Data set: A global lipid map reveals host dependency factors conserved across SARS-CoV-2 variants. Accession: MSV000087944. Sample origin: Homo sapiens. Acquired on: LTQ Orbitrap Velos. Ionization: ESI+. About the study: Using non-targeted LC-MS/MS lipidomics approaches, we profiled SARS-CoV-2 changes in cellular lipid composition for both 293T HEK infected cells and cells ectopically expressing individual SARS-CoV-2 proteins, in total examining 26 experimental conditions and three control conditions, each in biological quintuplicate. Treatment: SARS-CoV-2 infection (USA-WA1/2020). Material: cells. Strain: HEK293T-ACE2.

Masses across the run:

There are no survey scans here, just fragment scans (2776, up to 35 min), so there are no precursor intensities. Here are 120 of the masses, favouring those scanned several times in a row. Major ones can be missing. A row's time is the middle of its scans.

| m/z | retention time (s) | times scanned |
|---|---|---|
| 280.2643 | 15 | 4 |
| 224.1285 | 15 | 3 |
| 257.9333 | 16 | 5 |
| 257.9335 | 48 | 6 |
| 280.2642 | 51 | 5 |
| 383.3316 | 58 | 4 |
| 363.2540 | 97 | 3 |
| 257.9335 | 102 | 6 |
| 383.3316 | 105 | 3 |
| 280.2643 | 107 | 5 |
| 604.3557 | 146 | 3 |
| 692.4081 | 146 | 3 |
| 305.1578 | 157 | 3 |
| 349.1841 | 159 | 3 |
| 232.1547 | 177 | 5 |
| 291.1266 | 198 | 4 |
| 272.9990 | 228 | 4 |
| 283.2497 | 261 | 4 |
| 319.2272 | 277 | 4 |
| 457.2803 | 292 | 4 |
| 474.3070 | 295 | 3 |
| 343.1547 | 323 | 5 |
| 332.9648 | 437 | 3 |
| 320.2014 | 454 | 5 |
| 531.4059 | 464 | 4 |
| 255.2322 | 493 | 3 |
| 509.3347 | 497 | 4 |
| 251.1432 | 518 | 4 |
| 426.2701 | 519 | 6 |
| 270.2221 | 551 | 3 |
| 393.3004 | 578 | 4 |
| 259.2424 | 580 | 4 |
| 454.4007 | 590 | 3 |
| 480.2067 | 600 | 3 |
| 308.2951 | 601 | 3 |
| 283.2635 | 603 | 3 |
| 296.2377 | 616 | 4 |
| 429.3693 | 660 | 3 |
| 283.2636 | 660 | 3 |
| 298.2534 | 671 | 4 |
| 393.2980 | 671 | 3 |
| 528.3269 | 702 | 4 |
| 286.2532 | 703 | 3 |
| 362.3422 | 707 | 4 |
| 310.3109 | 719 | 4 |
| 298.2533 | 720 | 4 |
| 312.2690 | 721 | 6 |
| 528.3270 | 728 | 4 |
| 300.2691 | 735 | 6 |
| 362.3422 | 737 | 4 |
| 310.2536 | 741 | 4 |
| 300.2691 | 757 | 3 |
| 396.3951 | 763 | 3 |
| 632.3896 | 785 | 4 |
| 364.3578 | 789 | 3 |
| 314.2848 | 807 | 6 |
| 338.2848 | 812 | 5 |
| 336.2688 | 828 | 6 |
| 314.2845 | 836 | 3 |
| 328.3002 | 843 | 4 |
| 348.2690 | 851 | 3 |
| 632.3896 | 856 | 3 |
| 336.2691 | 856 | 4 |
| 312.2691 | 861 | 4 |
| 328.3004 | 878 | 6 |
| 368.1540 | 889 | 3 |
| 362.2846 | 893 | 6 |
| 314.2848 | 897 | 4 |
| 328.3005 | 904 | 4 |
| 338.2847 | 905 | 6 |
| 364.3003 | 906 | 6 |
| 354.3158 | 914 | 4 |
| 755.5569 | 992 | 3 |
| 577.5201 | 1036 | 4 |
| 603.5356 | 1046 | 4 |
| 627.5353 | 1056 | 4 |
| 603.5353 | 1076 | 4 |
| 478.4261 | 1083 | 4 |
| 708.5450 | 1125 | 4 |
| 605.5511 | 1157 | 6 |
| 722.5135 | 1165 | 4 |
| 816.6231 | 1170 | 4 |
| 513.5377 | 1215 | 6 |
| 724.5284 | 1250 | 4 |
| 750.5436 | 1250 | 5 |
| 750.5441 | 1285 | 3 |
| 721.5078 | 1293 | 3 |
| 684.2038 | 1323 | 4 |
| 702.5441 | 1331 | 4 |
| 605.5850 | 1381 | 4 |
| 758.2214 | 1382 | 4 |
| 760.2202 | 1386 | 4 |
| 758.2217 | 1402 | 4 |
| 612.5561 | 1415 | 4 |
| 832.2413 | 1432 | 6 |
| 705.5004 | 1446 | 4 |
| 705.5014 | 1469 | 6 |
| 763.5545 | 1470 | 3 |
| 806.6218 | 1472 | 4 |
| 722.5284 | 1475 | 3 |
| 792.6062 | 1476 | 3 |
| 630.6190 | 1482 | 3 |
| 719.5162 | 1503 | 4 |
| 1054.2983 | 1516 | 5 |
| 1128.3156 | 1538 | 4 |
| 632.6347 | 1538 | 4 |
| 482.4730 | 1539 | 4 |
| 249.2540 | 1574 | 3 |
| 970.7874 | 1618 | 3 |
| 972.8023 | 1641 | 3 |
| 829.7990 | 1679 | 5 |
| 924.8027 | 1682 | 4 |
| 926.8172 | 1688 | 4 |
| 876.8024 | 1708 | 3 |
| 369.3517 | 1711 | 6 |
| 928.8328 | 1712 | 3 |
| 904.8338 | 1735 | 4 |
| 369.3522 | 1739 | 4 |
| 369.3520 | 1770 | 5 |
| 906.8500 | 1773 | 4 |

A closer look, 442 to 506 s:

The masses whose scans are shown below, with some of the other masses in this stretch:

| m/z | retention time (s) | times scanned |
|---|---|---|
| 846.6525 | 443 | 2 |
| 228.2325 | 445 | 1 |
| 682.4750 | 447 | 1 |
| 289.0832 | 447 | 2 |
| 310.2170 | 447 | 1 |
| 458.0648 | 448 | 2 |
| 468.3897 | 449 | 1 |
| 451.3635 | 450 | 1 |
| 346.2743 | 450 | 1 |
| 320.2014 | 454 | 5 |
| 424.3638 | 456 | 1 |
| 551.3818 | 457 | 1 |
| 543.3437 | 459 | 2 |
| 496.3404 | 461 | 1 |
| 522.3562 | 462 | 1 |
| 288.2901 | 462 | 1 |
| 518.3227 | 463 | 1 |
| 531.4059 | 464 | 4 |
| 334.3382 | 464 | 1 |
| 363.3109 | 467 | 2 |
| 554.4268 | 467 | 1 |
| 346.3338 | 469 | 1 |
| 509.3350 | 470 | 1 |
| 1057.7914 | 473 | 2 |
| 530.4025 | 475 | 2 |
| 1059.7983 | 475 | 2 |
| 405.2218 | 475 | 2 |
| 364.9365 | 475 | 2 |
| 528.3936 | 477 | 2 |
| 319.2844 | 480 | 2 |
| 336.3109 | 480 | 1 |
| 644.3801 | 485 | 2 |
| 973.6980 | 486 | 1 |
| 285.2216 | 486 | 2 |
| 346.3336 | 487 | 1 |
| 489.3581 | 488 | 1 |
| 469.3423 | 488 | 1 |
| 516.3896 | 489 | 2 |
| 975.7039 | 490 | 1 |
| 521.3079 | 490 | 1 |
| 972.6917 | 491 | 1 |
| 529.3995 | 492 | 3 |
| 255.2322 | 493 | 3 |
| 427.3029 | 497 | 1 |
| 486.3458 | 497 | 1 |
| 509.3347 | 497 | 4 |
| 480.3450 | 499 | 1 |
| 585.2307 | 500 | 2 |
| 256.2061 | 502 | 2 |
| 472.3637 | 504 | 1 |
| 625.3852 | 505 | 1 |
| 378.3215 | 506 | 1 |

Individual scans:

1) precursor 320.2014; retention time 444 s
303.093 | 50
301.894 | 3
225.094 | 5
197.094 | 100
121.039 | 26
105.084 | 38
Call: Ion formula C22H26NO+; adduct and structure open. This scan alone may not settle the call. Much of the strong signal is not assigned to this ion.

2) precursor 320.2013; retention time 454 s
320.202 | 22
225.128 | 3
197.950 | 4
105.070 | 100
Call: C22H26NO+; most likely C22H22O as [M+NH4]+. No structure assigned.
Structure candidates for C22H22O [M+NH4]+, most likely first: 3,4-bis(1-phenylethyl)phenol, CC(c1ccccc1)c1ccc(O)cc1C(C)c1ccccc1 (16%); 3,5-bis(1-phenylethyl)phenol, CC(c1ccccc1)c1cc(O)cc(C(C)c2ccccc2)c1 (6%); not listed (78%)

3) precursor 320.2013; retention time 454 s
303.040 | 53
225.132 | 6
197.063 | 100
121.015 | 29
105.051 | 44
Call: Ion formula C22H26NO+; adduct and structure open. This scan alone may not settle the call. Much of the strong signal is not assigned to this ion.

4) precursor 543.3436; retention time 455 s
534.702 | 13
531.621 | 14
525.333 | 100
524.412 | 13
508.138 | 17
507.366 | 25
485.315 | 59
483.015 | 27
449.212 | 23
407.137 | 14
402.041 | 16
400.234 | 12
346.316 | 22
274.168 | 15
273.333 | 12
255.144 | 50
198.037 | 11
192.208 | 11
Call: Mass differences fit H2O to 525.333. Tentative composition C31H47N2O6+.

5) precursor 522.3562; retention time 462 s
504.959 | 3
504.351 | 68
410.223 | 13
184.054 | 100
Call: Tentative composition C26H53NO7P+. This scan alone may not settle the call.

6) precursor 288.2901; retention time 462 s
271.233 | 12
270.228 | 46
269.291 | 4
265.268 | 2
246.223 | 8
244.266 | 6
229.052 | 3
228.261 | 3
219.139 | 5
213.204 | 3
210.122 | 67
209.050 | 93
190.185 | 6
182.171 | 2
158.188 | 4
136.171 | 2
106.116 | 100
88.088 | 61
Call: Tentative composition C17H38NO2+. Much of the strong signal is not assigned to this ion.

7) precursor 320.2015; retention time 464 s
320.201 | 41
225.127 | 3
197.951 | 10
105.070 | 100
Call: Tentative composition C22H26NO+.

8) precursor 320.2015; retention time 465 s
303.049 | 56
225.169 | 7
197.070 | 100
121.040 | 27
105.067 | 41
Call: Tentative composition C22H26NO+. This scan alone may not settle the call. Much of the strong signal is not assigned to this ion.

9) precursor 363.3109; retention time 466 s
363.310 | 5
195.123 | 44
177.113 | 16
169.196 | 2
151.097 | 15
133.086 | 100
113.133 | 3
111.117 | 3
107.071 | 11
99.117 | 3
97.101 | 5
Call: Assigned ions: 195.123 C8H19O5+, 169.196 C12H25+, 151.097 C6H15O4+. Neutral formula C20H42O5 ([M+H]+); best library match 3,6,9,12-Tetraoxatetracosan-1-ol, SMILES CCCCCCCCCCCCOCCOCCOCCOCCO. Branching and double-bond position are not determined by this spectrum.

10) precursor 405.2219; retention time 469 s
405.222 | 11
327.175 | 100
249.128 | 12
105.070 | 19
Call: Mass differences fit C6H6 to 327.175. Peaks explained: 327.175 C24H23O+, 105.070 C8H9+. Tentative composition C30H29O+.

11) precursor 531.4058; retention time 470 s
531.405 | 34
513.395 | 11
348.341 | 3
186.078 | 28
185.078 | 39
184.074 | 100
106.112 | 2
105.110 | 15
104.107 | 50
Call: Mass differences fit H2O to 513.395. Fragments with one fitting formula: 104.107 C5H14NO+. Formula: undetermined. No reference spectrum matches.

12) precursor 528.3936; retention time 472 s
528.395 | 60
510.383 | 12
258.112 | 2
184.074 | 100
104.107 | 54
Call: Mass differences fit H2O to 510.383. Fragments with one fitting formula: 104.107 C5H14NO+. Formula: undetermined. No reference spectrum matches.

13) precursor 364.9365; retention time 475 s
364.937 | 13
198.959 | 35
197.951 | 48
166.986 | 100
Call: Reads as inorganic or metal-containing ion.

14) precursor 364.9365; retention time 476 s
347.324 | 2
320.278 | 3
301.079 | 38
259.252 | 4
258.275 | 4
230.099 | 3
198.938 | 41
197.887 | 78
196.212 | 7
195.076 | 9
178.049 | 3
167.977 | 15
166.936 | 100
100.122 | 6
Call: Reads as inorganic or metal-containing ion. This scan alone may not settle the call.

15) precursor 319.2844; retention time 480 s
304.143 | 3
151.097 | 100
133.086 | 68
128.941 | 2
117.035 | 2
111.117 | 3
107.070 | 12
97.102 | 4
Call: Peaks explained: 151.097 C6H15O4+, 107.070 C4H11O3+, 97.102 C7H13+. C18H39O4+; most likely C18H38O4 as [M+H]+. No structure assigned. Class: Organooxygen compounds.

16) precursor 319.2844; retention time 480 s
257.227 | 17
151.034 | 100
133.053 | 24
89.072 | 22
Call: Ion formula C18H39O4+; adduct and structure open. This scan alone may not settle the call. Much of the strong signal is not assigned to this ion.

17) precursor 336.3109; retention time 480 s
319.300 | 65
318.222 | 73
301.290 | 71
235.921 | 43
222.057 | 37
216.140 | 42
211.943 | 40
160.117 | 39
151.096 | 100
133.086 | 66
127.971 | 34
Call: Elutes with scan 15, and the two masses fit one molecule, C18H38O4, as [M+H]+ there and [M+NH4]+ here. The ion is then C18H42NO4+.

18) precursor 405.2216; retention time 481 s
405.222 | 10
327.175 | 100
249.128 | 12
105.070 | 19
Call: Mass differences fit C6H6 to 327.175. Tentative composition C30H29O+.

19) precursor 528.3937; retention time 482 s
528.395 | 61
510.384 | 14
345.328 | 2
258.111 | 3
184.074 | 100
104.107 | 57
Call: Mass differences fit H2O to 510.384. Fragments with one fitting formula: 104.107 C5H14NO+. Formula: undetermined. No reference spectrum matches.

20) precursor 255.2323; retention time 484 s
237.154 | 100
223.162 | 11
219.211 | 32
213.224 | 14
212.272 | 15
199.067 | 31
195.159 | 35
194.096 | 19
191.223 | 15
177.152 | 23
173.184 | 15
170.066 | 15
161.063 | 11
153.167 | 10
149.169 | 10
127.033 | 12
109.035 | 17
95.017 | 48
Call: Mass differences fit 2 H2O to 219.211. Tentative composition C16H31O2+. Much of the strong signal is not assigned to this ion.

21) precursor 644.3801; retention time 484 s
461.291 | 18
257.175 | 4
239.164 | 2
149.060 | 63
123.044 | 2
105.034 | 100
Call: Formula candidates: C36H54NO9+, score 0.80. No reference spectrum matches.

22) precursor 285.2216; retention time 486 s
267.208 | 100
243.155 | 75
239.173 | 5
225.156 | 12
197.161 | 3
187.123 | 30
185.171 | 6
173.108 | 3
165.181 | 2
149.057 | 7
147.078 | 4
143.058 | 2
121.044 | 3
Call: Ion formula C20H29O+; adduct and structure open. This scan alone may not settle the call. Much of the strong signal is not assigned to this ion.

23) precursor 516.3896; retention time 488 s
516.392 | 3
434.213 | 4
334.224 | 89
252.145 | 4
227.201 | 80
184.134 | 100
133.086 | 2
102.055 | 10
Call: Formula candidates: C28H54NO7+, score 0.84. Assuming C28H54NO7+: peaks explained: 334.224 C16H32NO6+, 252.145 C10H22NO6+, 227.201 C14H27O2+, 184.134 C10H18NO2+, 102.055 C4H8NO2+. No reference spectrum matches.

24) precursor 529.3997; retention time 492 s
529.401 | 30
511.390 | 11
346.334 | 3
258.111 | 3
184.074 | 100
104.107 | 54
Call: Mass differences fit H2O to 511.390. Formula candidates: C32H53N2O4+, score 0.75. If right, neutral C32H52N2O4, [M+H]+. Assuming C32H53N2O4+: assigned ions: 511.390 C32H51N2O3+, 104.107 C5H14NO+. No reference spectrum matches.

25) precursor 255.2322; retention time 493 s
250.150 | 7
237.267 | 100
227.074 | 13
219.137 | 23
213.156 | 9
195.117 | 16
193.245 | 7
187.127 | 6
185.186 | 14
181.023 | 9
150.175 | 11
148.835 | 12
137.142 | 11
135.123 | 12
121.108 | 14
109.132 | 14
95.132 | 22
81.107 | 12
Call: Tentative composition C16H31O2+. Much of the strong signal is not assigned to this ion.

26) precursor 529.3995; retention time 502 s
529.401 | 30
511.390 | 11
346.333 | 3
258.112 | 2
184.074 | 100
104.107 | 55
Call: Mass differences fit H2O to 511.390. Formula candidates: C32H53N2O4+, score 0.84; C25H58N2O7P+, score 0.11. If right, neutral C32H52N2O4, [M+H]+. Assuming C32H53N2O4+: assigned ions: 511.390 C32H51N2O3+, 104.107 C5H14NO+. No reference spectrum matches.

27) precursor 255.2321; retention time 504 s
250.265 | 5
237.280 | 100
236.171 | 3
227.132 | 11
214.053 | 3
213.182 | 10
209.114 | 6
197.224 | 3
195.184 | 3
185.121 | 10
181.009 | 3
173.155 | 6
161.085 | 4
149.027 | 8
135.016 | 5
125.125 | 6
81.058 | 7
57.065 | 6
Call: Tentative composition C16H31O2+. This scan alone may not settle the call. Much of the strong signal is not assigned to this ion.

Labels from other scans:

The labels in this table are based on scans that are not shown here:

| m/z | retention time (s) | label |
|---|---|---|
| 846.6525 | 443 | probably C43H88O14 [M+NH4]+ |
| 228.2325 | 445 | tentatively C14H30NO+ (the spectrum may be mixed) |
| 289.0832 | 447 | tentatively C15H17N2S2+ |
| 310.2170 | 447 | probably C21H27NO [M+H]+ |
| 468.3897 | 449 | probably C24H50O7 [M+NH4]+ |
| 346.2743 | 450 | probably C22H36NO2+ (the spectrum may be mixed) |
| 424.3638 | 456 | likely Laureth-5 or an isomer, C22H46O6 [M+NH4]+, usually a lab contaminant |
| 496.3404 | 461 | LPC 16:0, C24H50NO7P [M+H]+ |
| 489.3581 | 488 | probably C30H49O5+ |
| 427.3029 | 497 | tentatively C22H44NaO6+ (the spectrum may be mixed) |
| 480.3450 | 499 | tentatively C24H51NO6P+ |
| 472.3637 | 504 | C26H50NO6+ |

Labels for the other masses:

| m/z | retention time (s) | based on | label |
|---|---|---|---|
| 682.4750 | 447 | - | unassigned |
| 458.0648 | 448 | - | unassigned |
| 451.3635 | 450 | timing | probably [M+H]+ of the molecule that gives 468.3897 (C24H50O7) |
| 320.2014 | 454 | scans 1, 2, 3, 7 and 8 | probably C22H22O [M+NH4]+ |
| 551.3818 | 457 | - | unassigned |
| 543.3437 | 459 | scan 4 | tentatively C31H47N2O6+ |
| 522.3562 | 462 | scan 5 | tentatively C26H53NO7P+ |
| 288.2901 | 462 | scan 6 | tentatively C17H38NO2+ (the spectrum may be mixed) |
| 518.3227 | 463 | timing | probably [M+Na]+ of the molecule that gives 496.3404 (LPC 16:0) |
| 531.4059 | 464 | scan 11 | unassigned |
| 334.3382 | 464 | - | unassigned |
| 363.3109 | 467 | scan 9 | putatively 3,6,9,12-Tetraoxatetracosan-1-ol or an isomer, C20H42O5 [M+H]+, usually a lab contaminant |
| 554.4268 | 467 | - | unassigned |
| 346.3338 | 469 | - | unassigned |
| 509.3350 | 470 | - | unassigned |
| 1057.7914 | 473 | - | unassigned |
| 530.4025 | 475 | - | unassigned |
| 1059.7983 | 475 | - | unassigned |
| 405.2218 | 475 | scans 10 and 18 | tentatively C30H29O+ |
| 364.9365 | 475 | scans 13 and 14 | probably an inorganic or metal-containing ion |
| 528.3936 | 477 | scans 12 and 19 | unassigned |
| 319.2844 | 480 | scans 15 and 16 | probably C18H38O4 [M+H]+ |
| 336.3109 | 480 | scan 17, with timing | probably [M+NH4]+ of the molecule that gives 319.2844 (C18H38O4) |
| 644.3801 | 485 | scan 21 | unassigned |
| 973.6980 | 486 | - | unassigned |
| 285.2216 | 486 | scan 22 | probably C20H29O+ (the spectrum may be mixed) |
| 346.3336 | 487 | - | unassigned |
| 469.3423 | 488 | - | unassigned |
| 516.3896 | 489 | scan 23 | unassigned |
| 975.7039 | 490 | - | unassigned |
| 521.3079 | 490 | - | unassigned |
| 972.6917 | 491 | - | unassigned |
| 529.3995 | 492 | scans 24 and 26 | unassigned |
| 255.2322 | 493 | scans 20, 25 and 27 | tentatively C16H31O2+ (the spectrum may be mixed) |
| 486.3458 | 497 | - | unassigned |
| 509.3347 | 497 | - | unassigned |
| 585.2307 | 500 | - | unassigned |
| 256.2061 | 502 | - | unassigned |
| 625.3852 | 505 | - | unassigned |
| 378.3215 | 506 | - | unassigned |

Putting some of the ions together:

- At 449 s, 2 masses probably come from one molecule, C24H50O7: 468.3897 [M+NH4]+ and 451.3635 [M+H]+.
- At 461 s, 2 masses probably come from one molecule, LPC 16:0 (C24H50NO7P): 496.3404 [M+H]+ and 518.3227 [M+Na]+.
- At 480 s, 2 masses probably come from one molecule, C18H38O4: 319.2844 [M+H]+ and 336.3109 [M+NH4]+.